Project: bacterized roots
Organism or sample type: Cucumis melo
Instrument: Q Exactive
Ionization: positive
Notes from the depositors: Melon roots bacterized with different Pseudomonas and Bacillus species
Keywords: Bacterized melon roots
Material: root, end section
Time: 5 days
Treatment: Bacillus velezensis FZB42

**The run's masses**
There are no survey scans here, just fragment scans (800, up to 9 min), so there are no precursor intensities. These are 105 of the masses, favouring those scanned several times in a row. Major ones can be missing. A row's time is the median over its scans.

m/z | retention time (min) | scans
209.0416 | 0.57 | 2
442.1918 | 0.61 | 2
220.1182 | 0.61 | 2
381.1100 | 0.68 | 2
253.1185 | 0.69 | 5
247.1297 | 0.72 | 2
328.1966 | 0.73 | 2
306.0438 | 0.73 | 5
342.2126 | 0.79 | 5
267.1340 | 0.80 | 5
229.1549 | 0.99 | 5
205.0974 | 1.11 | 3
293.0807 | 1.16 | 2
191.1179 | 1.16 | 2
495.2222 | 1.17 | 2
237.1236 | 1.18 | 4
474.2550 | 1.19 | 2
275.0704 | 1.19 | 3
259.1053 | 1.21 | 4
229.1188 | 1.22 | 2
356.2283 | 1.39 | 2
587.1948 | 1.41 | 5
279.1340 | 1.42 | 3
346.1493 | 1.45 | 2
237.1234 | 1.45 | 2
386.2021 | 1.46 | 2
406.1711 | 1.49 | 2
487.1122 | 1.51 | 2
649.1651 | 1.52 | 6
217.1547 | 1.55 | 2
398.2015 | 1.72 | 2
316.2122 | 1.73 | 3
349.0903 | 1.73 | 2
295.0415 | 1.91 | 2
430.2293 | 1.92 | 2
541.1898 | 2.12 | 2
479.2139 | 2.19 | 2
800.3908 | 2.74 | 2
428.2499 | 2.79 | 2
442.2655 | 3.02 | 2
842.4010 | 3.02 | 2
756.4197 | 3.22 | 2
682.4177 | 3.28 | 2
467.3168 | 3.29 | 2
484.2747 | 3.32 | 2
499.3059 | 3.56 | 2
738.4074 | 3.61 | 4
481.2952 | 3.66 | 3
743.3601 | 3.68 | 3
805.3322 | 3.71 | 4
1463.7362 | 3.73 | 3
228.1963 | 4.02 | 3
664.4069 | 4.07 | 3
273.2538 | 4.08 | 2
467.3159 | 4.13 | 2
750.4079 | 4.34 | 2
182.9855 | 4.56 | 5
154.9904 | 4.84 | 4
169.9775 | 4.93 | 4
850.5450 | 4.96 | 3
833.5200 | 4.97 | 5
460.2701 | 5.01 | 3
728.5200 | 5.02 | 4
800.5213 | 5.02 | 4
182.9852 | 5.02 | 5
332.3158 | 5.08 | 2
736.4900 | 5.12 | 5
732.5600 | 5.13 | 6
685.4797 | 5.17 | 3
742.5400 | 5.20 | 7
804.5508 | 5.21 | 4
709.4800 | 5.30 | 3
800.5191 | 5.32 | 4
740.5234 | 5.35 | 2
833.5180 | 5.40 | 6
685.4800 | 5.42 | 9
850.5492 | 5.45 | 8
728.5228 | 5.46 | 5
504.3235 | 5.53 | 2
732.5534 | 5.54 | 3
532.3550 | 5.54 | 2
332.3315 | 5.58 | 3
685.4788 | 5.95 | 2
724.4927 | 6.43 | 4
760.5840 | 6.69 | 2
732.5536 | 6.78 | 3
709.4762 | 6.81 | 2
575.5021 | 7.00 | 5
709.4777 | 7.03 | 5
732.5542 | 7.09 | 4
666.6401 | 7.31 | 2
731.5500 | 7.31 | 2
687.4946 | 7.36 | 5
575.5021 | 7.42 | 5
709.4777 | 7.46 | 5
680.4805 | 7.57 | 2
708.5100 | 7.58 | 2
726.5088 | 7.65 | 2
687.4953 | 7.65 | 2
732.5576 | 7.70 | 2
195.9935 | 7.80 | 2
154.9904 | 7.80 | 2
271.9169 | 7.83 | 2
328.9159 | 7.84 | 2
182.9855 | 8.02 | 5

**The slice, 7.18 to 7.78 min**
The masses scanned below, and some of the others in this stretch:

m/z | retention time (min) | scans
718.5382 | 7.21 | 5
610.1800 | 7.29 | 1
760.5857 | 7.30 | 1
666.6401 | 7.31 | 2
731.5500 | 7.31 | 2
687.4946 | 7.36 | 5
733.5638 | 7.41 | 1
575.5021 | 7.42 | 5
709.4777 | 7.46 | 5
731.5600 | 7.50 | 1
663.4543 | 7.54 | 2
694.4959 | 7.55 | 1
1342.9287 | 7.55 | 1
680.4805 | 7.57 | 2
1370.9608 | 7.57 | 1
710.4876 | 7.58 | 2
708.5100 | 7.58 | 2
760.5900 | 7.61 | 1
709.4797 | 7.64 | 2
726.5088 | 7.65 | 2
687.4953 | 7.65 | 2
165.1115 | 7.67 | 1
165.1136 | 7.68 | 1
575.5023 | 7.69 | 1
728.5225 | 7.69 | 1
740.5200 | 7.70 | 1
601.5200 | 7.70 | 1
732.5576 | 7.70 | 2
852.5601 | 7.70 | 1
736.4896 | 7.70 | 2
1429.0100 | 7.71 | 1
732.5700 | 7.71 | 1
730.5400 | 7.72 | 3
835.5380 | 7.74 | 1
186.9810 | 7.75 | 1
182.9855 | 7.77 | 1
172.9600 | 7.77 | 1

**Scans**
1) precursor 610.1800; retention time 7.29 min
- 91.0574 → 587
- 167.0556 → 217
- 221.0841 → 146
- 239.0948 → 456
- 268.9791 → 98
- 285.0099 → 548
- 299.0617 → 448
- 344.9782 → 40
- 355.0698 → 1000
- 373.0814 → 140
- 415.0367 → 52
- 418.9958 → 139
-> Reads as siloxane background ion. (p = 0.95)

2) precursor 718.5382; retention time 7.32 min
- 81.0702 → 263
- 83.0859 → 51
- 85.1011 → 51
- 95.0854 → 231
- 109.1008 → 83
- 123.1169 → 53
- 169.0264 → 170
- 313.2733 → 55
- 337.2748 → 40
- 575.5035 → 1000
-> Tentatively 1-palmitoyl-2-linoleoyl-glycero-3-phosphoethanol, CCCCCC=CCC=CCCCCCCCC(=O)OC(COC(=O)CCCCCCCCCCCCCCC)COP(=O)(O)OCC or a related isomer (C39H73O8P, [M+NH4]+). (p = 0.65). Likely class: Glycerophospholipids.
Assigned peaks:
m/z 81.0702 C6H9+
m/z 83.0859 C6H11+
m/z 85.1011 C6H13+
m/z 95.0854 C7H11+
m/z 109.1008 C8H13+
m/z 123.1169 C9H15+
m/z 169.0264 C4H10O5P+
m/z 313.2733 C19H37O3+
m/z 337.2748 C21H37O3+
m/z 575.5035 C37H67O4+

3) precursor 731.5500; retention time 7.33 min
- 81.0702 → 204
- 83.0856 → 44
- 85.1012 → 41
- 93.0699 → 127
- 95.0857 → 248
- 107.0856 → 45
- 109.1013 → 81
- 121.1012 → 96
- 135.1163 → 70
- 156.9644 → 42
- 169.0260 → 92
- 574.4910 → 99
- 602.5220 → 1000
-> By mass alone: 121.1012 C9H13+, 109.1013 C8H13+, 95.0857 C7H11+, 93.0699 C7H9+, 81.0702 C6H9+.

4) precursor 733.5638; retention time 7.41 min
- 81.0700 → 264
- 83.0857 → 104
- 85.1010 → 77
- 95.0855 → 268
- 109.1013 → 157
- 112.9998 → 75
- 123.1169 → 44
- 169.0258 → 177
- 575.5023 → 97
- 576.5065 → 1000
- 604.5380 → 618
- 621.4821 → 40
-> By mass alone: 109.1013 C8H13+, 95.0855 C7H11+, 85.1010 C6H13+, 83.0857 C6H11+, 81.0700 C6H9+.

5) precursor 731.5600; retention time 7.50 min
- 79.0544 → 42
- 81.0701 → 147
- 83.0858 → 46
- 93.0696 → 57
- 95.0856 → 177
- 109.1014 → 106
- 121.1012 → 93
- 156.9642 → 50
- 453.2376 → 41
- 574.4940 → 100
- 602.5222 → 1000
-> By mass alone: 121.1012 C9H13+, 109.1014 C8H13+, 95.0856 C7H11+, 93.0696 C7H9+, 81.0701 C6H9+.

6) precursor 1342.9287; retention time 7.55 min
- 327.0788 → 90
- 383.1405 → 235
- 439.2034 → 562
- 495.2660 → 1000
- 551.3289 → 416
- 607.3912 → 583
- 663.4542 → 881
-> Best ion formula, uncertain: C84H130NO8P2+. This ion alone may not settle the call. Some main peaks are unassigned, so the spectrum may be mixed.

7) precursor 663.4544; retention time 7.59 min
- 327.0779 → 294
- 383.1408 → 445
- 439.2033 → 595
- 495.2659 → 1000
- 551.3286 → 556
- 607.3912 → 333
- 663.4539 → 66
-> Level 2: Tris(2,4-di-tert-butylphenyl)phosphate | C42H63O4P | [M+H]+ | c1cc(C(C)(C)C)cc(C(C)(C)C)c1OP(=O)(Oc1ccc(C(C)(C)C)cc1C(C)(C)C)Oc1ccc(C(C)(C)C)cc1C(C)(C)C.
Assigned peaks:
m/z 383.1408 C22H24O4P+
m/z 439.2033 C26H32O4P+
m/z 495.2659 C30H40O4P+ (loss of C12H24)
m/z 551.3286 C34H48O4P+ (loss of C8H16)
m/z 607.3912 C38H56O4P+ (loss of C4H8)
m/z 663.4539 C42H64O4P+ (precursor)

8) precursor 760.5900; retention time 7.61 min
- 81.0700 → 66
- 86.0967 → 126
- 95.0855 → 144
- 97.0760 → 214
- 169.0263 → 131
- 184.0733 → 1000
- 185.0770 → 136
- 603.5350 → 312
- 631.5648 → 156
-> By mass alone: 97.0760 C5H9N2+, 95.0855 C7H11+, 86.0967 C5H12N+, 81.0700 C6H9+.

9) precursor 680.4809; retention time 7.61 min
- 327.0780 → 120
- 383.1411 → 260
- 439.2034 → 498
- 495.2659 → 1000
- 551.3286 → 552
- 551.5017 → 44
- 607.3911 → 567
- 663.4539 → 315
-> Elutes with scan 7, and the two masses fit one molecule, C42H63O4P, as [M+H]+ there and [M+NH4]+ here. [M+NH4]+ of C42H63O4P, probably Tris(2,4-di-tert-butylphenyl)phosphate, CC(C)(C)c1ccc(OP(=O)(Oc2ccc(C(C)(C)C)cc2C(C)(C)C)Oc2ccc(C(C)(C)C)cc2C(C)(C)C)c(C(C)(C)C)c1. (p = 0.84).
Assigned peaks:
m/z 327.0780 C18H16O4P+
m/z 383.1411 C22H24O4P+
m/z 439.2034 C26H32O4P+
m/z 495.2659 C30H40O4P+ (loss of C12H27N)
m/z 551.3286 C34H48O4P+ (loss of C8H19N)
m/z 607.3911 C38H56O4P+ (loss of C4H11N)
m/z 663.4539 C42H64O4P+ (loss of NH3)
Ranked candidates for C42H63O4P [M+NH4]+:
0.84 Tris(2,4-di-tert-butylphenyl)phosphate, CC(C)(C)c1ccc(OP(=O)(Oc2ccc(C(C)(C)C)cc2C(C)(C)C)Oc2ccc(C(C)(C)C)cc2C(C)(C)C)c(C(C)(C)C)c1
0.16 none of these

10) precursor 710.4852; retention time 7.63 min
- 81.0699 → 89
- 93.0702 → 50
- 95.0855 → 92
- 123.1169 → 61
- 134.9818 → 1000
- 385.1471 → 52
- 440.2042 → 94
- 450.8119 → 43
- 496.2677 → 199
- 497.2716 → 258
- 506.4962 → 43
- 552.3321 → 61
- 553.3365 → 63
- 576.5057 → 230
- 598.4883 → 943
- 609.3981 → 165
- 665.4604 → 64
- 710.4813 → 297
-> By mass alone: 123.1169 C9H15+, 95.0855 C7H11+, 81.0699 C6H9+.

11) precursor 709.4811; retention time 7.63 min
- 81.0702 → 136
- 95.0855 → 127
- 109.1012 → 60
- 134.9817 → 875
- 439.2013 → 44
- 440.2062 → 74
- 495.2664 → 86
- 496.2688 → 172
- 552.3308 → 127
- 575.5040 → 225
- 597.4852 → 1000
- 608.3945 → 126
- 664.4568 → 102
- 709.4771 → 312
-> C38H71NaO8P+; most likely C38H71O8P as [M+Na]+. No structure assigned. (p = 0.92).
Assigned peaks:
m/z 81.0702 C6H9+
m/z 95.0855 C7H11+
m/z 109.1012 C8H13+
m/z 134.9817 CH5NaO4P+
m/z 575.5040 C37H67O4+ (loss of CH4NaO4P)
m/z 709.4771 C38H71NaO8P+ (precursor)

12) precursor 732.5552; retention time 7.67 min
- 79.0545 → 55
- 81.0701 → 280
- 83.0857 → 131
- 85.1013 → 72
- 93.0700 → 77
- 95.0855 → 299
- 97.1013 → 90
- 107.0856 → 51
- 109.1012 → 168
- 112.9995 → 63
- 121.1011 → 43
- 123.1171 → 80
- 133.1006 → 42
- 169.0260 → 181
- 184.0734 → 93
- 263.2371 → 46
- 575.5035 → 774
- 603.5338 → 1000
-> C40H79NO8P+; most likely C40H75O8P as [M+NH4]+. No structure assigned. (p = 0.98). Likely class: Glycerophospholipids.
Assigned peaks:
m/z 79.0545 C6H7+
m/z 81.0701 C6H9+
m/z 83.0857 C6H11+
m/z 85.1013 C6H13+
m/z 93.0700 C7H9+
m/z 95.0855 C7H11+
m/z 97.1013 C7H13+
m/z 107.0856 C8H11+
m/z 109.1012 C8H13+
m/z 112.9995 CH6O4P+
m/z 121.1011 C9H13+
m/z 123.1171 C9H15+
m/z 133.1006 C10H13+
m/z 169.0260 C4H10O5P+
m/z 184.0734 C5H15NO4P+
m/z 263.2371 C18H31O+
m/z 575.5035 C37H67O4+
m/z 603.5338 C39H71O4+

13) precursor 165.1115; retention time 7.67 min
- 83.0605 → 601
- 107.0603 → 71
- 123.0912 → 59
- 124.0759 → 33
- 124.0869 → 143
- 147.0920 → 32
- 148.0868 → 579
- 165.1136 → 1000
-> Possibly a dimer of the ion at 83.0605. By mass alone: 148.0868 C8H10N3+, 124.0869 C6H10N3+, 123.0912 C7H11N2+, 107.0603 C6H7N2+, 83.0605 C4H7N2+.

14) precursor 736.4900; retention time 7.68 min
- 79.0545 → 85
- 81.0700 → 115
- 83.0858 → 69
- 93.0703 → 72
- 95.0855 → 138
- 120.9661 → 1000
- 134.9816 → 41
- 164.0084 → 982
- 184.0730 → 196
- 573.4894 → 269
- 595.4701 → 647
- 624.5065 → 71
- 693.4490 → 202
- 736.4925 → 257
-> The ion is C39H72NNaO8P+. (p = 0.92).
Assigned peaks:
m/z 79.0545 C6H7+
m/z 81.0700 C6H9+
m/z 83.0858 C6H11+
m/z 93.0703 C7H9+
m/z 95.0855 C7H11+
m/z 134.9816 CH5NaO4P+
m/z 164.0084 C2H8NNaO4P+
m/z 573.4894 C37H65O4+ (loss of C2H7NNaO4P)
m/z 736.4925 C39H72NNaO8P+ (precursor)

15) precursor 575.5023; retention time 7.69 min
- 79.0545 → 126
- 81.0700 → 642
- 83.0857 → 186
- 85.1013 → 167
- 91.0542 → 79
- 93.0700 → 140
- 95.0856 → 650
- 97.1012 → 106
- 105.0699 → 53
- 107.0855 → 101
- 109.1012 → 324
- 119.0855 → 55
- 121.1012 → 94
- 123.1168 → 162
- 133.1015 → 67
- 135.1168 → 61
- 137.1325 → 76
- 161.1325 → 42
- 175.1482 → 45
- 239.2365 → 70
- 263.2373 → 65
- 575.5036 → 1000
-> Best ion formula, uncertain: C37H67O4+. The call may need more than this one scan. (p = 0.65).
Assigned peaks:
m/z 79.0545 C6H7+
m/z 81.0700 C6H9+
m/z 83.0857 C6H11+
m/z 85.1013 C6H13+
m/z 91.0542 C7H7+
m/z 93.0700 C7H9+
m/z 95.0856 C7H11+
m/z 97.1012 C7H13+
m/z 105.0699 C8H9+
m/z 107.0855 C8H11+
m/z 109.1012 C8H13+
m/z 119.0855 C9H11+
m/z 121.1012 C9H13+
m/z 123.1168 C9H15+
m/z 133.1015 C10H13+
m/z 135.1168 C10H15+
m/z 137.1325 C10H17+
m/z 161.1325 C12H17+
m/z 175.1482 C13H19+
m/z 239.2365 C16H31O+
m/z 263.2373 C18H31O+
m/z 575.5036 C37H67O4+ (precursor)

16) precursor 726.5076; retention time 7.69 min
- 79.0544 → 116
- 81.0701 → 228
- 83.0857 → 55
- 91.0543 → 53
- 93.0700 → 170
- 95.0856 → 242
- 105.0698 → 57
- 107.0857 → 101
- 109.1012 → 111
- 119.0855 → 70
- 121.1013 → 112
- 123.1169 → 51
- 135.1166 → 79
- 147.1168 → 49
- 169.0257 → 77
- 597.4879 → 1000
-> Tentatively CCC=CCC=CCC=CCCCCCCCC(=O)OC(COC(=O)CCCCCCCC=CCC=CCCCCC)COP(=O)(O)OC or a related isomer (C40H69O8P, [M+NH4]+). (p = 0.66).
Assigned peaks:
m/z 79.0544 C6H7+
m/z 81.0701 C6H9+
m/z 83.0857 C6H11+
m/z 91.0543 C7H7+
m/z 93.0700 C7H9+
m/z 95.0856 C7H11+
m/z 105.0698 C8H9+
m/z 107.0857 C8H11+
m/z 109.1012 C8H13+
m/z 119.0855 C9H11+
m/z 121.1013 C9H13+
m/z 123.1169 C9H15+
m/z 135.1166 C10H15+
m/z 147.1168 C11H15+
m/z 169.0257 C4H10O5P+
m/z 597.4879 C39H65O4+

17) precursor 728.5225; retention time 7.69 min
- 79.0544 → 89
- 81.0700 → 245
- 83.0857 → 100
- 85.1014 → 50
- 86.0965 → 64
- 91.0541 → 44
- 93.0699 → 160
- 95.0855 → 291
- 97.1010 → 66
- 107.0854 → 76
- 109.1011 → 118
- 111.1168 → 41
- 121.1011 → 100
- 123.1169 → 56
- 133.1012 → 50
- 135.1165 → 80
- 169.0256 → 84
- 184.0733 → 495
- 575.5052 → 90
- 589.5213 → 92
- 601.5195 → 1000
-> C40H75NO8P+; most likely C40H74NO8P as [M+H]+. No structure assigned. (p = 0.94).
Assigned peaks:
m/z 79.0544 C6H7+
m/z 81.0700 C6H9+
m/z 83.0857 C6H11+
m/z 85.1014 C6H13+
m/z 86.0965 C5H12N+
m/z 91.0541 C7H7+
m/z 93.0699 C7H9+
m/z 95.0855 C7H11+
m/z 97.1010 C7H13+
m/z 107.0854 C8H11+
m/z 109.1011 C8H13+
m/z 111.1168 C8H15+
m/z 121.1011 C9H13+
m/z 123.1169 C9H15+
m/z 133.1012 C10H13+
m/z 135.1165 C10H15+
m/z 169.0256 C4H10O5P+
m/z 184.0733 C5H15NO4P+
m/z 575.5052 C37H67O4+ (loss of C3H8NO4P)
m/z 601.5195 C39H69O4+ (loss of CH6NO4P)

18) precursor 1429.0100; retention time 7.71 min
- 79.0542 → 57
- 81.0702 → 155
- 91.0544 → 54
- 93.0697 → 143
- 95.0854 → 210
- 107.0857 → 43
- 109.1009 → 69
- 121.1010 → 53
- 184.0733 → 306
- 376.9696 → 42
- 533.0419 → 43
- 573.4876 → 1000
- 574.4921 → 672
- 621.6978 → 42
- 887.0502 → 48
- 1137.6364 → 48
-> By mass alone: 121.1010 C9H13+, 109.1009 C8H13+, 95.0854 C7H11+, 93.0697 C7H9+, 91.0544 C7H7+, 81.0702 C6H9+, 79.0542 C6H7+.

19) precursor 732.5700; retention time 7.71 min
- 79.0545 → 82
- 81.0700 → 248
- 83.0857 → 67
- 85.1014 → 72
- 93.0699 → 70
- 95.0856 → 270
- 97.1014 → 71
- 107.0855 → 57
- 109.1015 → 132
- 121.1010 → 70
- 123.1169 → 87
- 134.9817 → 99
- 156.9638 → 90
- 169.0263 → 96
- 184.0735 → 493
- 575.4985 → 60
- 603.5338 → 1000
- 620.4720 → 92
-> By mass alone: 123.1169 C9H15+, 121.1010 C9H13+, 109.1015 C8H13+, 107.0855 C8H11+, 97.1014 C7H13+, 95.0856 C7H11+, 93.0699 C7H9+, 85.1014 C6H13+, 83.0857 C6H11+, 81.0700 C6H9+, 79.0545 C6H7+. Formula candidates: C44H79NO5P+ 0.22.

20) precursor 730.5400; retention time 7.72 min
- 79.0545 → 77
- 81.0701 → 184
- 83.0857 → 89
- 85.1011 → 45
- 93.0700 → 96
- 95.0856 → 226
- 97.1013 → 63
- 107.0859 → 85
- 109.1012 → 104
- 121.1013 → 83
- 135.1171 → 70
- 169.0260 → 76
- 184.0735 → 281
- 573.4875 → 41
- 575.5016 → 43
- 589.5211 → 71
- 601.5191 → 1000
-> The ion is C40H77NO8P+. (p = 0.95). Likely class: Glycerophospholipids.
Assigned peaks:
m/z 79.0545 C6H7+
m/z 81.0701 C6H9+
m/z 83.0857 C6H11+
m/z 85.1011 C6H13+
m/z 93.0700 C7H9+
m/z 95.0856 C7H11+
m/z 97.1013 C7H13+
m/z 107.0859 C8H11+
m/z 109.1012 C8H13+
m/z 121.1013 C9H13+
m/z 135.1171 C10H15+
m/z 169.0260 C4H10O5P+
m/z 184.0735 C5H15NO4P+
m/z 573.4875 C37H65O4+
m/z 601.5191 C39H69O4+

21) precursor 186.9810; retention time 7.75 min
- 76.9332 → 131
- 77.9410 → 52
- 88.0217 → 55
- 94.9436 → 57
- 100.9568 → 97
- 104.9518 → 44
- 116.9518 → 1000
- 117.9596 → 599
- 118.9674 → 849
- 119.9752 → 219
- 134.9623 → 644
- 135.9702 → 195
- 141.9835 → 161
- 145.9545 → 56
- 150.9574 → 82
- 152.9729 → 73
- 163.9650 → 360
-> Reads as inorganic or metal-containing ion. (p = 0.80)

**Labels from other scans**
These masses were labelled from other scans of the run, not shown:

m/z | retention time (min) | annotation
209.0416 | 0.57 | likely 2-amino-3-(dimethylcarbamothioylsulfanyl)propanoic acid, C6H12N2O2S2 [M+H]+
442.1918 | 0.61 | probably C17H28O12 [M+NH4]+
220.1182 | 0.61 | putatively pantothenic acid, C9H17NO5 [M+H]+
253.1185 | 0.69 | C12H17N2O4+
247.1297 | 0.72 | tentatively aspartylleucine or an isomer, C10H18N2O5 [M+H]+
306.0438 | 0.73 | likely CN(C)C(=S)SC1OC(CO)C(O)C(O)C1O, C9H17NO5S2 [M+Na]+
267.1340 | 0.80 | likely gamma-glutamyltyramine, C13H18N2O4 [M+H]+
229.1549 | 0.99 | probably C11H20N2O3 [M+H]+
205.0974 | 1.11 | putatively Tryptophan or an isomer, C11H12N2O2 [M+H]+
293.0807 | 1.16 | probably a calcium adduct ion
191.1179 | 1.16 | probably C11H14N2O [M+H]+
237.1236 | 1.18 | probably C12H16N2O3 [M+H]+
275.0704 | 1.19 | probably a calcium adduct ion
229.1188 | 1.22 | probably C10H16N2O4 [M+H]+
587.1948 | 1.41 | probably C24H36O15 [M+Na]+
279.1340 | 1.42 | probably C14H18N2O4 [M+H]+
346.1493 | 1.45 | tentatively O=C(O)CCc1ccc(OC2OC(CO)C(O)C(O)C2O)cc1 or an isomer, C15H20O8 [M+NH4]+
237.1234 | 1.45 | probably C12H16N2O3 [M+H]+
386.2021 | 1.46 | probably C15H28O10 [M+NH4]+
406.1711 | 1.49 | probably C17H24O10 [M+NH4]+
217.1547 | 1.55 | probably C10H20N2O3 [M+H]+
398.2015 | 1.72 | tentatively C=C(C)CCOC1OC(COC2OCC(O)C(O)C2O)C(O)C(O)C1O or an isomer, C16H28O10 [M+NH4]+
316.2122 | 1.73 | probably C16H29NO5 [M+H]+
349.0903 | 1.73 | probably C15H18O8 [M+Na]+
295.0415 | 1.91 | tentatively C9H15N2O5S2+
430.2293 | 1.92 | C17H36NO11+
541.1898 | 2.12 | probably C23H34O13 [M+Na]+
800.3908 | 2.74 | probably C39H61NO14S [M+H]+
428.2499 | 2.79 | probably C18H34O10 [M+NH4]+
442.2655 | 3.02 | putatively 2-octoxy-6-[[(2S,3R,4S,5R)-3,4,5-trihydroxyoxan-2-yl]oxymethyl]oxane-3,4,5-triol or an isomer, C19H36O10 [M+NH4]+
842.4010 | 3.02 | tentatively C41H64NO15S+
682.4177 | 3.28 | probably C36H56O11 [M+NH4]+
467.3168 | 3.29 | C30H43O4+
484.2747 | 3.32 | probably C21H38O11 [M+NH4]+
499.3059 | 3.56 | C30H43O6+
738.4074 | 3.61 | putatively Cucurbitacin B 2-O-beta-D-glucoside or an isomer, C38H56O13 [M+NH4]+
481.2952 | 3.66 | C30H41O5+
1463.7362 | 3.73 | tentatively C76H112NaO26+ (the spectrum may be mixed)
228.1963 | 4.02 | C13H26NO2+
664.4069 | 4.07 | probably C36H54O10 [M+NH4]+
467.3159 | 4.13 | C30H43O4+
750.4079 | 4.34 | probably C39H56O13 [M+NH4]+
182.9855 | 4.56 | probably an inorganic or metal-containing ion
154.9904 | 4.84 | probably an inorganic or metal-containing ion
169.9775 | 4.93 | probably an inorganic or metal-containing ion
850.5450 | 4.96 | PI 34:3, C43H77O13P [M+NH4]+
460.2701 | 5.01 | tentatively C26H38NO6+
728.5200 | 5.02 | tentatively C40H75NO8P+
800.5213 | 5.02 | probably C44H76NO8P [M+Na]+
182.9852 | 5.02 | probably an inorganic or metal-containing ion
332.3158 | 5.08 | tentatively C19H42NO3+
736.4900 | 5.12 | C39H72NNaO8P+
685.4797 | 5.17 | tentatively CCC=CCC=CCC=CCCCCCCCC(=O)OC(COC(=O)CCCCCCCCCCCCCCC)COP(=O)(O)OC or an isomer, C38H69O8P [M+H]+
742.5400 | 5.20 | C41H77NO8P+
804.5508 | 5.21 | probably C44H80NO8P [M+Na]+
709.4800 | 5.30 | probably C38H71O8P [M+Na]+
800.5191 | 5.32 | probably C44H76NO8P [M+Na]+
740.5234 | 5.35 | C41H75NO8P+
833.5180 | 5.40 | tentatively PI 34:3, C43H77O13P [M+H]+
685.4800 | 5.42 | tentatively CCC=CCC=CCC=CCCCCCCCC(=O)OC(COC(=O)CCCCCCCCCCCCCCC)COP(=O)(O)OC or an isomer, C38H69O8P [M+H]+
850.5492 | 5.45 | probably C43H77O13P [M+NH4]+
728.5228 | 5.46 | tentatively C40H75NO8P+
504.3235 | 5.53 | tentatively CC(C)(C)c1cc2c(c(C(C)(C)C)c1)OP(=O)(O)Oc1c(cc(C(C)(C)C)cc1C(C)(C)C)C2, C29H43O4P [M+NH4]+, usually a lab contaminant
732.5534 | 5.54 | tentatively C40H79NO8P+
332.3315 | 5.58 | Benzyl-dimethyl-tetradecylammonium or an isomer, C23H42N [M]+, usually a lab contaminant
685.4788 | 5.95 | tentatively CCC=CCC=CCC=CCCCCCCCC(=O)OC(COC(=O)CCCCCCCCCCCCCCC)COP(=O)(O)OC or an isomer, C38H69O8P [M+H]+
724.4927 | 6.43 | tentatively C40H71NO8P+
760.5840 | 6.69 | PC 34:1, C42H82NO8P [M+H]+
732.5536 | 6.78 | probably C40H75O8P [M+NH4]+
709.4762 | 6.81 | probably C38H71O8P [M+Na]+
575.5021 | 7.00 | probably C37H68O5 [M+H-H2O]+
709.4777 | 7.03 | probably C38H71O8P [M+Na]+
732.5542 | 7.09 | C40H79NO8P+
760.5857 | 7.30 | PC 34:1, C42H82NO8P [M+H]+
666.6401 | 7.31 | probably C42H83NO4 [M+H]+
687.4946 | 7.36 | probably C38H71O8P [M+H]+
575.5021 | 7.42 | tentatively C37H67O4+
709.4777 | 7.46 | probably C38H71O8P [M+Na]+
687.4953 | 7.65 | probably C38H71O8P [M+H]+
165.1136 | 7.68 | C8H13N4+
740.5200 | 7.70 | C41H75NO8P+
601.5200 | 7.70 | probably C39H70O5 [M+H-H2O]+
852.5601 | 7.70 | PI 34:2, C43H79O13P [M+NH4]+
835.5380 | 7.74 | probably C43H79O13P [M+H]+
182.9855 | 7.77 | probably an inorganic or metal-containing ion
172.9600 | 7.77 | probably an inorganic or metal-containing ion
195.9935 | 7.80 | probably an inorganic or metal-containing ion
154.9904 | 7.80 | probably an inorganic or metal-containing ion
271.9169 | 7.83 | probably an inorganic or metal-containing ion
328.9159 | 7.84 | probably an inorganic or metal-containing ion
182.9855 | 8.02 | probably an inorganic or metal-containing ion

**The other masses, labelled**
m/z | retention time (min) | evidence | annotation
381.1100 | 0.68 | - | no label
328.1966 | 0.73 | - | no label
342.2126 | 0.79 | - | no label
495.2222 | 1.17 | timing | probably [2M+Na]+ of the molecule that gives 237.1236 (C12H16N2O3)
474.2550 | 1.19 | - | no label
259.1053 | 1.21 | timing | probably [M+Na]+ of the molecule that gives 237.1236 (C12H16N2O3)
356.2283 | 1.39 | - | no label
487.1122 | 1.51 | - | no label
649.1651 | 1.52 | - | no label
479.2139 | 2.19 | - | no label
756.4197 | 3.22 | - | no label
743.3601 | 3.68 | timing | probably [M+Na]+ of the molecule that gives 738.4074 (putatively Cucurbitacin B 2-O-beta-D-glucoside or an isomer)
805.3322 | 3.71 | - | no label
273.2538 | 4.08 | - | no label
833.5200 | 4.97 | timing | probably [M+H]+ of the molecule that gives 850.5450 (PI 34:3)
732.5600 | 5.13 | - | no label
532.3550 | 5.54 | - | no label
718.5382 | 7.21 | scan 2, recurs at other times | tentatively 1-palmitoyl-2-linoleoyl-glycero-3-phosphoethanol or an isomer, C39H73O8P [M+NH4]+ (perhaps background, or a peak's tail)
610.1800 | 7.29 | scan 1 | probably a siloxane background ion
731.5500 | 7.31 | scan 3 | no label
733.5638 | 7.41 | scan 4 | no label
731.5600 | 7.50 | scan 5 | no label
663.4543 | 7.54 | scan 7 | putatively Tris(2,4-di-tert-butylphenyl)phosphate, C42H63O4P [M+H]+, usually a lab contaminant
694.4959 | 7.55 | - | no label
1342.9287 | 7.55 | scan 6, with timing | probably [2M+NH4]+ of the molecule that gives 663.4543 (putatively Tris(2,4-di-tert-butylphenyl)phosphate), usually a lab contaminant
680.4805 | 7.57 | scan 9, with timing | probably [M+NH4]+ of the molecule that gives 663.4543 (putatively Tris(2,4-di-tert-butylphenyl)phosphate), usually a lab contaminant
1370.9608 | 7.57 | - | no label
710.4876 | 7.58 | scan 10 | no label
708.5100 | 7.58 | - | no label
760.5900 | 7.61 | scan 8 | no label
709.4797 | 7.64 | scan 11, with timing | probably C38H71O8P [M+Na]+, though it may just be [M+H]+ of the molecule that gives 726.5088 (C40H69O8P)
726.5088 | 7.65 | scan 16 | tentatively CCC=CCC=CCC=CCCCCCCCC(=O)OC(COC(=O)CCCCCCCC=CCC=CCCCCC)COP(=O)(O)OC or an isomer, C40H69O8P [M+NH4]+
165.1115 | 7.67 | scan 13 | no label
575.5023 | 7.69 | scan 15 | tentatively C37H67O4+
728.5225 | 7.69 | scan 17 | probably C40H74NO8P [M+H]+
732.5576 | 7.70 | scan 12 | probably C40H75O8P [M+NH4]+
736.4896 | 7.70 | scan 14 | C39H72NNaO8P+
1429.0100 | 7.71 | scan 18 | no label
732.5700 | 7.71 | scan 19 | no label
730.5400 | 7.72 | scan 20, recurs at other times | C40H77NO8P+ (perhaps background, or a peak's tail)
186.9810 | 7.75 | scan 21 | probably an inorganic or metal-containing ion

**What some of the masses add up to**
- At 1.18 min, 3 masses probably come from one molecule, C12H16N2O3: 237.1236 [M+H]+, 259.1053 [M+Na]+ and 495.2222 [2M+Na]+.
- At 3.61 min, 2 masses probably come from one molecule, putatively Cucurbitacin B 2-O-beta-D-glucoside or an isomer (C38H56O13): 738.4074 [M+NH4]+ and 743.3601 [M+Na]+.
- At 4.96 min, 2 masses probably come from one molecule, PI 34:3 (C43H77O13P): 850.5450 [M+NH4]+ and 833.5200 [M+H]+.
- At 7.54 min, 3 masses probably come from one molecule, putatively Tris(2,4-di-tert-butylphenyl)phosphate (C42H63O4P), usually a lab contaminant: 663.4543 [M+H]+, 680.4805 [M+NH4]+ and 1342.9287 [2M+NH4]+.